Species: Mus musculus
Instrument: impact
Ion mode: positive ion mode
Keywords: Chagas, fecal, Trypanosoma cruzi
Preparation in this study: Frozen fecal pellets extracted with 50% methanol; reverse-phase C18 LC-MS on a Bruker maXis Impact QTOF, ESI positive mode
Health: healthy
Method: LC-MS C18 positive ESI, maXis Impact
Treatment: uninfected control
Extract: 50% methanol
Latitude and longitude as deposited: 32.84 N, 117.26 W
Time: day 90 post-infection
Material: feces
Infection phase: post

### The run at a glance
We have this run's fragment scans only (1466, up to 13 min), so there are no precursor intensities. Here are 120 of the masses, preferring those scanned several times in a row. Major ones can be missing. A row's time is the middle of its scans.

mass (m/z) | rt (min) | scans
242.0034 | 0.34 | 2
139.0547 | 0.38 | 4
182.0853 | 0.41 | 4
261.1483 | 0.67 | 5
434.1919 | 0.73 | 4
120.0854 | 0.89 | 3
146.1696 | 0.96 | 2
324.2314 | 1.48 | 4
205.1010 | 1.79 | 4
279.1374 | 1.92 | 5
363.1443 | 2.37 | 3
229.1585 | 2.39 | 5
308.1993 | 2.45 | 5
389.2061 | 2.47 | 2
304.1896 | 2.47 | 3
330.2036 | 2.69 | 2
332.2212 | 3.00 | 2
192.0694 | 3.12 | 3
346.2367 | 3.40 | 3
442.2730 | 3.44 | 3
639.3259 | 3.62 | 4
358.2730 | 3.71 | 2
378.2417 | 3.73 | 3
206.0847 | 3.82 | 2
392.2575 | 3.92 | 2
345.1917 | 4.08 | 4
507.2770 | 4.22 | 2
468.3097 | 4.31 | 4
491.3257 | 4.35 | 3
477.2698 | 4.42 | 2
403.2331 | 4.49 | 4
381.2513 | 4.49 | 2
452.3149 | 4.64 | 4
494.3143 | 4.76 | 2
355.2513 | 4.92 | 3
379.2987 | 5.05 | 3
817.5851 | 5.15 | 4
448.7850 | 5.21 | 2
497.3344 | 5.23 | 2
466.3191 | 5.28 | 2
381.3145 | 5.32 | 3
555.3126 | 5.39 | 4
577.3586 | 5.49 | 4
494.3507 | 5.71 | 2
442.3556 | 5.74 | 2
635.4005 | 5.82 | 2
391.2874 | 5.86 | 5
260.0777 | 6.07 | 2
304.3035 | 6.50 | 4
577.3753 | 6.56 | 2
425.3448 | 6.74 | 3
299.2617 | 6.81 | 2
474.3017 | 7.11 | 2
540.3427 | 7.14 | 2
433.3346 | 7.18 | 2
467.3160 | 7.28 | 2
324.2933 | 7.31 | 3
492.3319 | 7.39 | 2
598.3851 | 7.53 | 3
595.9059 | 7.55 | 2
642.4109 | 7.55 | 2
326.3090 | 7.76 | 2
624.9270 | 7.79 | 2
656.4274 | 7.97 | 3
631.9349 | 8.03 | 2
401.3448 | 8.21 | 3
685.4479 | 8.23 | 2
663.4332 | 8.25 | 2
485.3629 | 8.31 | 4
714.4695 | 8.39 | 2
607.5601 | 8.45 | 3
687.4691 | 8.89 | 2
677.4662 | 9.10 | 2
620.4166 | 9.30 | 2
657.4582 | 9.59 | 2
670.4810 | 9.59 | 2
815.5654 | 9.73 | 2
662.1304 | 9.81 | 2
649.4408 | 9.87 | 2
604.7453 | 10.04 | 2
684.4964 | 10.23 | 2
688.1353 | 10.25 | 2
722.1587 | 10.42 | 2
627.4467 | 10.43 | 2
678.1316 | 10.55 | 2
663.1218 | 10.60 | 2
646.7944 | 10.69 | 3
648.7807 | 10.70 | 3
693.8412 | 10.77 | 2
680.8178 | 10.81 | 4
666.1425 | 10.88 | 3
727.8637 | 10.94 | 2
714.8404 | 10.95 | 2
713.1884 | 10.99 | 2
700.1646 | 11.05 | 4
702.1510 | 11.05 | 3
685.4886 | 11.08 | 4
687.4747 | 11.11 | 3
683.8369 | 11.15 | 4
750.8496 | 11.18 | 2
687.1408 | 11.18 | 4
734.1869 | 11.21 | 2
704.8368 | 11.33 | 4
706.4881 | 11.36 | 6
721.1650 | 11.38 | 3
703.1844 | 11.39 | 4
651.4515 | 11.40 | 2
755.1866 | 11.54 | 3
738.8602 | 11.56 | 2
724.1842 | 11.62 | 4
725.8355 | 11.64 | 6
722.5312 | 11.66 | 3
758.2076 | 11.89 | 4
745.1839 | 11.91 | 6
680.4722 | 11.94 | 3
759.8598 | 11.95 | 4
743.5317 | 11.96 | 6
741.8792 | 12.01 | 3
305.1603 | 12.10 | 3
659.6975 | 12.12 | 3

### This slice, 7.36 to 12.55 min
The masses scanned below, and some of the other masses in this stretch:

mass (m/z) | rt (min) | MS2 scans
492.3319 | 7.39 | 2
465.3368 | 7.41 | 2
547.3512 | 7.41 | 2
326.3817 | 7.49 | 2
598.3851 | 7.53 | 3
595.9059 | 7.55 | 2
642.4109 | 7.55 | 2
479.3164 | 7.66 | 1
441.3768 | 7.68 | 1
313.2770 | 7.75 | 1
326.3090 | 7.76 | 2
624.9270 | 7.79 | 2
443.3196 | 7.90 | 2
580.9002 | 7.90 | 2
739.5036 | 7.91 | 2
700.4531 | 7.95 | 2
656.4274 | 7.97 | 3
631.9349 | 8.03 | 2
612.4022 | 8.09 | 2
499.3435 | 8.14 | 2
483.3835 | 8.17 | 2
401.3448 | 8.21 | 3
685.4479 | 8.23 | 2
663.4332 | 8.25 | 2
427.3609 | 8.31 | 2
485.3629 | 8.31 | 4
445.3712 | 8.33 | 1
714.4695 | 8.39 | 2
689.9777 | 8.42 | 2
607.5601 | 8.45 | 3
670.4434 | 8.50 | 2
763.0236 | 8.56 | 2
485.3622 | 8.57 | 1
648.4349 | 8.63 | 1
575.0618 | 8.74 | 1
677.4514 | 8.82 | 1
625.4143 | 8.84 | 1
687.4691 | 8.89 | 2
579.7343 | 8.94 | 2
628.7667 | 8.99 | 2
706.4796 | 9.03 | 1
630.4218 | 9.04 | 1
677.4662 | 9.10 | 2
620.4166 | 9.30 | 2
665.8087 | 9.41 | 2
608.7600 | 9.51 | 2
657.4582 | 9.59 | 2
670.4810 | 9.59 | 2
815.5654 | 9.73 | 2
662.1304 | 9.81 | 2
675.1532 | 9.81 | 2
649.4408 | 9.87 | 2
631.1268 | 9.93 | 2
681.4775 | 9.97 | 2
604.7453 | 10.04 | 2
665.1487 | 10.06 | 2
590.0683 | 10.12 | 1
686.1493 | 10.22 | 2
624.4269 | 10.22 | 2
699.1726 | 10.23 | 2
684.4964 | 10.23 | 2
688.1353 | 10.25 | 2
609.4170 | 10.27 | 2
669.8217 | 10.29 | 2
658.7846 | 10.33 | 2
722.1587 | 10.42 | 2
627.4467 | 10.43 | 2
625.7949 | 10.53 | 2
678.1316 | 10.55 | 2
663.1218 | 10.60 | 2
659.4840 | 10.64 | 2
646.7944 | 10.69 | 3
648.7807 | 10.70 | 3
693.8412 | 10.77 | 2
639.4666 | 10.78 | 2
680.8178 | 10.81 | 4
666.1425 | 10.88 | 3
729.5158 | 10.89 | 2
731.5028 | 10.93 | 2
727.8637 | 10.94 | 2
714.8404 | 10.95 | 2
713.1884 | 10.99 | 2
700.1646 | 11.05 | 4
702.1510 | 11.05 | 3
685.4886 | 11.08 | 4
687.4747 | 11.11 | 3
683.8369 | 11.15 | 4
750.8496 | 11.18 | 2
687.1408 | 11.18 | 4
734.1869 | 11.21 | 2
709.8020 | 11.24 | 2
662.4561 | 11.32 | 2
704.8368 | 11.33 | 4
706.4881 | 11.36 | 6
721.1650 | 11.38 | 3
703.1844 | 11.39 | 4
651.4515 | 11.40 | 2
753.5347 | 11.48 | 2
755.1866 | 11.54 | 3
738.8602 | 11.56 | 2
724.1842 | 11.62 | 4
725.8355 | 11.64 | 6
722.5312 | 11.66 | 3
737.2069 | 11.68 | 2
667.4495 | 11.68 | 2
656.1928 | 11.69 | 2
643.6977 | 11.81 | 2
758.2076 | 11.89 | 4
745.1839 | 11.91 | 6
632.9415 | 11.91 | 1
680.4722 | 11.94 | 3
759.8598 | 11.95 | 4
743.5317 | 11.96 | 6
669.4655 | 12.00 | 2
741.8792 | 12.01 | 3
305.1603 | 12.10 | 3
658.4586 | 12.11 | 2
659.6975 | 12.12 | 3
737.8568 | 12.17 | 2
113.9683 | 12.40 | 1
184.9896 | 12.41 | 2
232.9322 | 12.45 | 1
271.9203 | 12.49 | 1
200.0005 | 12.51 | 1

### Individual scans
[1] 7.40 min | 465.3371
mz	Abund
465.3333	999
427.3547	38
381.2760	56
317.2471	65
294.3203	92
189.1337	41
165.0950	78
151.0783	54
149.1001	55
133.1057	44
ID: Best ion formula, uncertain: C29H46NaO3+. This ion alone may not settle the call.

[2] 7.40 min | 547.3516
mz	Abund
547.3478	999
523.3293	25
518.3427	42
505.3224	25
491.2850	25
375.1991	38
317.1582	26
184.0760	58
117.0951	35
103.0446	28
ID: No formula scored well. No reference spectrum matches.

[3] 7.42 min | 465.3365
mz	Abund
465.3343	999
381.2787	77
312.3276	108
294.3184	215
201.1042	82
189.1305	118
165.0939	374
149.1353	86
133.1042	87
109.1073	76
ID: The ion is C29H46NaO3+. This ion alone may not settle the call.

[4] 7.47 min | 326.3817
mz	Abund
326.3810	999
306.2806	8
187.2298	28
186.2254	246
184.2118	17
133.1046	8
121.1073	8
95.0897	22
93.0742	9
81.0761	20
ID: The ion is C22H48N+. A better scan would help confirm this.

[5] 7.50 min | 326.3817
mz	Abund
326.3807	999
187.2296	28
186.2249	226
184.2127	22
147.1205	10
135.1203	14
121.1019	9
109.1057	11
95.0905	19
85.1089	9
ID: [M]+ of C22H48N; a weak lead is Didecyl-dimethylammonium, CCCCCCCCCC[N+](C)(C)CCCCCCCCCC or something close to it. Estimated probability 0.61. Class: Organonitrogen compounds. A better scan would help confirm this.
Peak assignments:
- 326.3807 = C22H48N+ precursor
- 186.2249 = C12H28N+

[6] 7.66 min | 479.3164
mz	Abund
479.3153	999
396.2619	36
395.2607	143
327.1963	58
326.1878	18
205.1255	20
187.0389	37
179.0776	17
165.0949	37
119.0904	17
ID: Best ion formula, uncertain: C29H44NaO4+. A better scan would help confirm this. Estimated probability 0.70.
Peak assignments:
- 479.3153 = C29H44NaO4+ precursor
- 205.1255 = C13H17O2+
Structure candidates for C29H44O4 [M+Na]+, most likely first:
- Callystatin A, CCC(C=CC1CC=CC(=O)O1)=CC(C)CC=CC(C)=CC(C)C(=O)C(C)C(O)C(C)CC (0.26)
- COc1cc(C)c(OC)c(CC=C(C)CCC=C(C)CCCC(C)C(=O)CC2OC2(C)C)c1 (0.04)
- none of these (0.70)

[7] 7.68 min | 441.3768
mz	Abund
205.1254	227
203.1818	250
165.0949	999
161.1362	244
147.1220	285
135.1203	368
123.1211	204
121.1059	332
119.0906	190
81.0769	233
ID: Best ion formula, uncertain: C30H49O2+. Some main peaks are unassigned, so the spectrum may be mixed.

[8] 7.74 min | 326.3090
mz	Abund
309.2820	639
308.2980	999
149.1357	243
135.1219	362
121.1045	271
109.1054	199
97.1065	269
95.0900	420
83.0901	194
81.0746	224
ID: Likely formula C20H39NO2 ([M+H]+, ion C20H40NO2+). Some main peaks are unassigned, so the spectrum may be mixed.

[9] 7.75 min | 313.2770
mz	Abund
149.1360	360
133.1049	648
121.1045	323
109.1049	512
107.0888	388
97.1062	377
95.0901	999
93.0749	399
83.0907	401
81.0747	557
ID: Best ion formula, uncertain: C19H37O3+. A better scan would help confirm this. Some main peaks are unassigned, so the spectrum may be mixed.

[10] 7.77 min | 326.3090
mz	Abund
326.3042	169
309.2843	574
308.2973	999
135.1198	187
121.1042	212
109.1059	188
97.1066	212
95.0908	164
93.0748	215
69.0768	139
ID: Best ion formula, uncertain: C20H40NO2+.

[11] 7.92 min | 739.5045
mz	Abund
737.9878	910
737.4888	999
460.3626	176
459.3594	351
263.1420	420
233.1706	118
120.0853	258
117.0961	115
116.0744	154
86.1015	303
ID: Best ion formula, uncertain: C42H67N4O7+. A better scan would help confirm this.

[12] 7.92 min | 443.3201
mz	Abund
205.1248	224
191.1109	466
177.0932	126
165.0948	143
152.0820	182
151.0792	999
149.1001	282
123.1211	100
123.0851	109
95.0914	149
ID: Best ion formula, uncertain: C28H43O4+. A better scan would help confirm this. Some main peaks are unassigned, so the spectrum may be mixed.

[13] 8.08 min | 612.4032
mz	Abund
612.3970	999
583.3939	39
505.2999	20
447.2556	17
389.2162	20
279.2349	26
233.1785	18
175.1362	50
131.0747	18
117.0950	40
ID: No formula scored well. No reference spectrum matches.

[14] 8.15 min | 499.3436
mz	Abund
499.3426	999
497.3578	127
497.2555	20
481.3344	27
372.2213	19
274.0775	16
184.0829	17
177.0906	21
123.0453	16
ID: Best ion formula, uncertain: C29H48NaO5+. A better scan would help confirm this.

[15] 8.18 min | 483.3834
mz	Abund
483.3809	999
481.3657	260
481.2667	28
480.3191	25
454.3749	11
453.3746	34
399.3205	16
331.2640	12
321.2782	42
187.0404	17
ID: Best ion formula, uncertain: C30H52NaO3+. A better scan would help confirm this.

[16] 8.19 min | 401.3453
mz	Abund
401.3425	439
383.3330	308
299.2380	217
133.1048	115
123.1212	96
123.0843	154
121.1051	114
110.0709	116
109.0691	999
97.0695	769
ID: Likely formula C27H44O2 ([M+H]+, ion C27H45O2+). Some main peaks are unassigned, so the spectrum may be mixed.

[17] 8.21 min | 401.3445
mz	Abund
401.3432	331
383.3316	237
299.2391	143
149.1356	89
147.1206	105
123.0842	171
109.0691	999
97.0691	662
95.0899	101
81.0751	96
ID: Likely formula C27H44O2 ([M+H]+, ion C27H45O2+). Some main peaks are unassigned, so the spectrum may be mixed.

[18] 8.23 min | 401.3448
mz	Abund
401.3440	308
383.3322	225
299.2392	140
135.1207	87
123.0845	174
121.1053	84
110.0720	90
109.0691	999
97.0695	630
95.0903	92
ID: Likely formula C27H44O2 ([M+H]+, ion C27H45O2+). Some main peaks are unassigned, so the spectrum may be mixed.

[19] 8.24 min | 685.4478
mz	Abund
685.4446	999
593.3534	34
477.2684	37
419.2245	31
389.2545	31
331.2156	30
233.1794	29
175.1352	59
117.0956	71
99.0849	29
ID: No formula scored well. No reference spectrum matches.

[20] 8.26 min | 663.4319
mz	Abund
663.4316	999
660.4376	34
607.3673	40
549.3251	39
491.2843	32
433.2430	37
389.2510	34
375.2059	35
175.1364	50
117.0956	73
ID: Mass differences fit C4H8 to 607.3673. No formula scored well. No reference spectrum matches.

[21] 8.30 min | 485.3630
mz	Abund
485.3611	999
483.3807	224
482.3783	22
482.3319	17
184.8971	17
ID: The ion is C29H50NaO4+. This ion alone may not settle the call.

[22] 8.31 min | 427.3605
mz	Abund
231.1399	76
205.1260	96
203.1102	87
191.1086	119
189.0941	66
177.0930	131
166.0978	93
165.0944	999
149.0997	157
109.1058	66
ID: The ion is C29H47O2+. A better scan would help confirm this. Some main peaks are unassigned, so the spectrum may be mixed.

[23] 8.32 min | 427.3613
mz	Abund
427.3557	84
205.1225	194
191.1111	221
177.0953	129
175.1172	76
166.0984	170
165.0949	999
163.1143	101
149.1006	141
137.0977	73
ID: The ion is C29H47O2+. A better scan would help confirm this. Some main peaks are unassigned, so the spectrum may be mixed.

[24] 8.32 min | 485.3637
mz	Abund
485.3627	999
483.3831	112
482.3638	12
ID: The ion is C29H50NaO4+. This ion alone may not settle the call.

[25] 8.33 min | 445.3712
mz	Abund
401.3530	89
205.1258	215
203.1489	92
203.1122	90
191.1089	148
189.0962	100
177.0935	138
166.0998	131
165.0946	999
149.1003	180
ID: The ion is C29H49O3+. A better scan would help confirm this. Some main peaks are unassigned, so the spectrum may be mixed.

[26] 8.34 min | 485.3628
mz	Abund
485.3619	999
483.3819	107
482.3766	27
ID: The ion is C29H50NaO4+. This ion alone may not settle the call.

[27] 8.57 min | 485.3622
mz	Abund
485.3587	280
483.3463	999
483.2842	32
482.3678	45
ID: Best ion formula, uncertain: C29H50NaO4+.

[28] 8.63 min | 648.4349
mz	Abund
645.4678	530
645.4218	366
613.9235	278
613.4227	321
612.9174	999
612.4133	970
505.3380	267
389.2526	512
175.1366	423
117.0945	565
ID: Best ion formula, uncertain: C33H62NO11+. This spectrum alone may not be enough to confirm it.

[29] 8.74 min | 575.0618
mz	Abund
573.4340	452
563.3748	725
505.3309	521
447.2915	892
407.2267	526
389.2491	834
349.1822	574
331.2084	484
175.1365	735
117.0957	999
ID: No formula scored well. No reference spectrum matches.

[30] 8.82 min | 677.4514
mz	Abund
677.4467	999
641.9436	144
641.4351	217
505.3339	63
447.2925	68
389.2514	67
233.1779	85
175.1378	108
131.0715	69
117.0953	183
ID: Mass differences fit 2 H2O to 641.4351. No formula scored well. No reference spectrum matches.

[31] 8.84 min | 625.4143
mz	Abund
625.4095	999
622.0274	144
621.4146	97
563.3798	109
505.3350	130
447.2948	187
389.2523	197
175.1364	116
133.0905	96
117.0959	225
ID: No formula scored well. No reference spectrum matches.

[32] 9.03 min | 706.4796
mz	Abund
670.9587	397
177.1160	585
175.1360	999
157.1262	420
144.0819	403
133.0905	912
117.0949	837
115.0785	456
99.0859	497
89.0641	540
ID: No formula scored well. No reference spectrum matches.

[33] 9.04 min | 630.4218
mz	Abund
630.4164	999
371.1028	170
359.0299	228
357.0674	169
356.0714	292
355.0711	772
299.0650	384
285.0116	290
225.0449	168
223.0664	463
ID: Likely siloxane background ion. Estimated probability 0.95.

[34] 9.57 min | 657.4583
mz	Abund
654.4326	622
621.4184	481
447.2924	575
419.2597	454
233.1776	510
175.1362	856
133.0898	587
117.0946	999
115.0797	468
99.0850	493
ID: Best ion formula, uncertain: C34H66NaO10+. This spectrum alone may not be enough to confirm it. Some main peaks are unassigned, so the spectrum may be mixed.

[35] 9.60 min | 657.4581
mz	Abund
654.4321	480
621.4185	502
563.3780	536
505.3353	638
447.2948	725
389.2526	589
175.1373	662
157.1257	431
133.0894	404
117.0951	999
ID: Best ion formula, uncertain: C34H66NaO10+. This spectrum alone may not be enough to confirm it. Some main peaks are unassigned, so the spectrum may be mixed.

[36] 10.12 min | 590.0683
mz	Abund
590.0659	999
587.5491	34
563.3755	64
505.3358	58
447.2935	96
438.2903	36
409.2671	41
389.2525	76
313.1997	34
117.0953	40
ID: Likely inorganic or metal-containing ion. A better scan would help confirm this. Estimated probability 0.78.

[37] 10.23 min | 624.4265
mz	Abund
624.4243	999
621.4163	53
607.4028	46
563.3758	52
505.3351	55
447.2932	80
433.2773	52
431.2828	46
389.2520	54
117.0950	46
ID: Mass differences fit NH3 to 607.4028. Formula candidates: C33H58N3O8+ 0.20. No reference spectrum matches.

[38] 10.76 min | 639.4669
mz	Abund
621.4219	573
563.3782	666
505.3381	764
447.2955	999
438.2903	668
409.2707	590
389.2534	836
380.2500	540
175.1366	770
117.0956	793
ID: No formula scored well. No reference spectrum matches.

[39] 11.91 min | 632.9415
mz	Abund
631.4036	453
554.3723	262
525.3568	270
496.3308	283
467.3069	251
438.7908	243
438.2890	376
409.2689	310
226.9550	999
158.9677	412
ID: Likely inorganic or metal-containing ion. A better scan would help confirm this. Estimated probability 0.67.

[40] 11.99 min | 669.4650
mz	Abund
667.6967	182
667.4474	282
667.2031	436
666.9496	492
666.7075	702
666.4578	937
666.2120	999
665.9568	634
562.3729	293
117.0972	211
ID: No formula scored well. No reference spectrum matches.

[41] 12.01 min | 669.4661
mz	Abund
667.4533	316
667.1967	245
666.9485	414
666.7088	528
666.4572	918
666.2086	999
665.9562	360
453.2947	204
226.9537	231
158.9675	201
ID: No formula scored well. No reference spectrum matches.

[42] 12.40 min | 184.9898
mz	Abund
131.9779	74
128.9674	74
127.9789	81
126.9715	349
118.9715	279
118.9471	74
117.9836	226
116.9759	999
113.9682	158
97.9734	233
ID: Likely inorganic or metal-containing ion. Estimated probability 0.80.

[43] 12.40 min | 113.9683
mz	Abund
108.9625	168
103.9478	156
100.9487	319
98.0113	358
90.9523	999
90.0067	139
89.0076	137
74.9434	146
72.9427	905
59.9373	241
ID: Likely inorganic or metal-containing ion. Estimated probability 0.80.

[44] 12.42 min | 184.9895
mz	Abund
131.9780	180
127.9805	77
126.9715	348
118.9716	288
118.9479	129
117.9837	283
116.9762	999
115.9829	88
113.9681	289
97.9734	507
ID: Likely inorganic or metal-containing ion. Estimated probability 0.80.

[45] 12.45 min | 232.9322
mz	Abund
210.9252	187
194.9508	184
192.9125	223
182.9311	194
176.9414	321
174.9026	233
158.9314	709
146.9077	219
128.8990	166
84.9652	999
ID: Likely inorganic or metal-containing ion. Estimated probability 0.80.

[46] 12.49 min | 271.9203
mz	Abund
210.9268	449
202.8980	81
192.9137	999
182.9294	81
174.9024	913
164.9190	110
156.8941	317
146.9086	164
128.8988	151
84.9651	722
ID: Likely inorganic or metal-containing ion. Estimated probability 0.80.

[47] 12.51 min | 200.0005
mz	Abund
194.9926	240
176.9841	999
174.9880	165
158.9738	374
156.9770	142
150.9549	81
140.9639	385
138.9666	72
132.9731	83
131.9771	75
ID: Likely inorganic or metal-containing ion. Estimated probability 0.80.

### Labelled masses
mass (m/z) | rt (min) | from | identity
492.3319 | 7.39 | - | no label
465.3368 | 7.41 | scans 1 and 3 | tentatively C29H46NaO3+
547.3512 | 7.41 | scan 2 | no label
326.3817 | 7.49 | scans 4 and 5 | tentatively Didecyl-dimethylammonium or an isomer, C22H48N [M]+, usually a lab contaminant
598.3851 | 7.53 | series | probably an ethoxylated polymer, in a series 44.026 Da apart in neutral mass
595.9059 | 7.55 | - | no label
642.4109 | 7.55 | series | probably an ethoxylated polymer, in a series 44.026 Da apart in neutral mass
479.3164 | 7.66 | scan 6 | tentatively C29H44NaO4+
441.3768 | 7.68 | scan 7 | tentatively C30H49O2+ (the spectrum may be mixed)
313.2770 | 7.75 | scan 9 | tentatively C19H37O3+ (the spectrum may be mixed)
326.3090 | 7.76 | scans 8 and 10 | probably C20H39NO2 [M+H]+ (the spectrum may be mixed)
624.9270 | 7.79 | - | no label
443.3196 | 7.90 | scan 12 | tentatively C28H43O4+ (the spectrum may be mixed)
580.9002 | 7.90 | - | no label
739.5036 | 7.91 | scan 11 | tentatively C42H67N4O7+
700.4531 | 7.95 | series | probably an ethoxylated polymer, in a series 44.026 Da apart in neutral mass
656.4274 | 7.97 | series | probably an ethoxylated polymer, in a series 44.026 Da apart in neutral mass
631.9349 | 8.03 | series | probably an ethoxylated polymer, in a series 44.026 Da apart in neutral mass
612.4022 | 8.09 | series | probably an ethoxylated polymer, in a series 44.026 Da apart in neutral mass
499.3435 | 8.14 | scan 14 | tentatively C29H48NaO5+
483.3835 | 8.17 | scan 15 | tentatively C30H52NaO3+
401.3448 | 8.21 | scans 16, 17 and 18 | probably C27H44O2 [M+H]+ (the spectrum may be mixed)
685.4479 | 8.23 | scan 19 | no label
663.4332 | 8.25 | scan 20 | no label
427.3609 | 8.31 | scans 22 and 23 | probably C29H47O2+ (the spectrum may be mixed)
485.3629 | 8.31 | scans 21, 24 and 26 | probably C29H50NaO4+
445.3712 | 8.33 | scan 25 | probably C29H49O3+ (the spectrum may be mixed)
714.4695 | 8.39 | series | probably an ethoxylated polymer, in a series 44.026 Da apart in neutral mass
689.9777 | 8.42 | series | probably an ethoxylated polymer, in a series 44.026 Da apart in neutral mass
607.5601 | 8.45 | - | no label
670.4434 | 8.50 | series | probably an ethoxylated polymer, in a series 44.026 Da apart in neutral mass
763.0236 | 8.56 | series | probably an ethoxylated polymer, in a series 44.026 Da apart in neutral mass
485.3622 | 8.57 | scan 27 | tentatively C29H50NaO4+
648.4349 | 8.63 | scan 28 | tentatively C33H62NO11+, in a PEG-type series, so probably a contaminant
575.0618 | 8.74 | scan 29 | no label
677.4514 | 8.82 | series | probably an ethoxylated polymer, in a series 44.026 Da apart in neutral mass
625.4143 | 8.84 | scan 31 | no label
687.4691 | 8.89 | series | probably an ethoxylated polymer, in a series 44.026 Da apart in neutral mass
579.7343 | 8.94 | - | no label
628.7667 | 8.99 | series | probably an ethoxylated polymer, in a series 44.026 Da apart in neutral mass
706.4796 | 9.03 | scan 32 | no label
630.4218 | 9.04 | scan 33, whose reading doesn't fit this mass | no label
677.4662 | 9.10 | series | probably an ethoxylated polymer, in a series 44.026 Da apart in neutral mass
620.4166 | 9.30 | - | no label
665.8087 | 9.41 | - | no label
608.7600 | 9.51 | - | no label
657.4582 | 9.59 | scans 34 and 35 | tentatively C34H66NaO10+ (the spectrum may be mixed), in a PEG-type series, so probably a contaminant
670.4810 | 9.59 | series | probably an ethoxylated polymer, in a series 44.026 Da apart in neutral mass
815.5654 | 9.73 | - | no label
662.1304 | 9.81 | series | probably an ethoxylated polymer, in a series 44.026 Da apart in neutral mass
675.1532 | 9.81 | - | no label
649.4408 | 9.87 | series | probably an ethoxylated polymer, in a series 44.026 Da apart in neutral mass
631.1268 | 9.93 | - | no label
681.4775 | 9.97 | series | probably an ethoxylated polymer, in a series 44.026 Da apart in neutral mass
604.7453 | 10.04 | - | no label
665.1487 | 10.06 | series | probably an ethoxylated polymer, in a series 44.026 Da apart in neutral mass
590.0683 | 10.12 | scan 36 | probably an inorganic or metal-containing ion
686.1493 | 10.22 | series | probably an ethoxylated polymer, in a series 44.026 Da apart in neutral mass
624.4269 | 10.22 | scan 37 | no label
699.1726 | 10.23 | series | probably an ethoxylated polymer, in a series 44.026 Da apart in neutral mass
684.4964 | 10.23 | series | probably an ethoxylated polymer, in a series 44.026 Da apart in neutral mass
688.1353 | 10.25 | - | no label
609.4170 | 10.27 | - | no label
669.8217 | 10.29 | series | probably an ethoxylated polymer, in a series 44.026 Da apart in neutral mass
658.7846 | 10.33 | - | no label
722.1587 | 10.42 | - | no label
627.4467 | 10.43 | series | probably an ethoxylated polymer, in a series 44.026 Da apart in neutral mass
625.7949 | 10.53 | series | probably an ethoxylated polymer, in a series 44.026 Da apart in neutral mass
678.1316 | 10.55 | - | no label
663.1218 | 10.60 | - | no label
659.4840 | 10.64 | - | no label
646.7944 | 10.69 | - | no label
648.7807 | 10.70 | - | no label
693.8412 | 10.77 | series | probably an ethoxylated polymer, in a series 44.026 Da apart in neutral mass
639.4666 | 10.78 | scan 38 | no label
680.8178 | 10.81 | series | probably an ethoxylated polymer, in a series 44.026 Da apart in neutral mass
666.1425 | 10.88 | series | probably an ethoxylated polymer, in a series 44.026 Da apart in neutral mass
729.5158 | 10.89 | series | probably an ethoxylated polymer, in a series 44.026 Da apart in neutral mass
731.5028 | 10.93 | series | probably an ethoxylated polymer, in a series 44.026 Da apart in neutral mass
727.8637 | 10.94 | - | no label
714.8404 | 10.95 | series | probably an ethoxylated polymer, in a series 44.026 Da apart in neutral mass
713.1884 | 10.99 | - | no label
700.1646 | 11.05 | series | probably an ethoxylated polymer, in a series 44.026 Da apart in neutral mass
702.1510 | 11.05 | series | probably an ethoxylated polymer, in a series 44.026 Da apart in neutral mass
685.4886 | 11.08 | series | probably an ethoxylated polymer, in a series 44.026 Da apart in neutral mass
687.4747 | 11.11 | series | probably an ethoxylated polymer, in a series 44.026 Da apart in neutral mass
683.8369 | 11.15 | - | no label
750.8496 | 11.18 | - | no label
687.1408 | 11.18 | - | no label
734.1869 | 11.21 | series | probably an ethoxylated polymer, in a series 44.026 Da apart in neutral mass
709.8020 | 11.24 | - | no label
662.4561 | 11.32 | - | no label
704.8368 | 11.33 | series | probably an ethoxylated polymer, in a series 44.026 Da apart in neutral mass
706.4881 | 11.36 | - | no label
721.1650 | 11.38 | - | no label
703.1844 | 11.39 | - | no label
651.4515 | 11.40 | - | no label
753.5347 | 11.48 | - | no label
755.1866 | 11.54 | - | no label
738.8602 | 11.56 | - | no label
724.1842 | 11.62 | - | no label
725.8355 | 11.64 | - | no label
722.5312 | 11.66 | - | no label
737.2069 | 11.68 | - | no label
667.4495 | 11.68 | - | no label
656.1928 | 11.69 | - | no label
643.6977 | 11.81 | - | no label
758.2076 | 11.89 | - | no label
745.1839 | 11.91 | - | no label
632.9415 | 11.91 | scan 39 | probably an inorganic or metal-containing ion
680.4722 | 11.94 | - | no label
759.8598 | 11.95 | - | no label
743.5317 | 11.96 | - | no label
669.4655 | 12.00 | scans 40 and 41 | no label
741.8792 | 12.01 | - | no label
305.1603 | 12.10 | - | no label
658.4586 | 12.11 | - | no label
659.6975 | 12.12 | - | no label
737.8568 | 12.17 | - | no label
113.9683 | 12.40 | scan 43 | probably an inorganic or metal-containing ion
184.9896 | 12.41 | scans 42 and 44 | probably an inorganic or metal-containing ion
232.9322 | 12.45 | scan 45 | probably an inorganic or metal-containing ion
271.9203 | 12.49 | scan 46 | probably an inorganic or metal-containing ion
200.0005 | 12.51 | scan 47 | probably an inorganic or metal-containing ion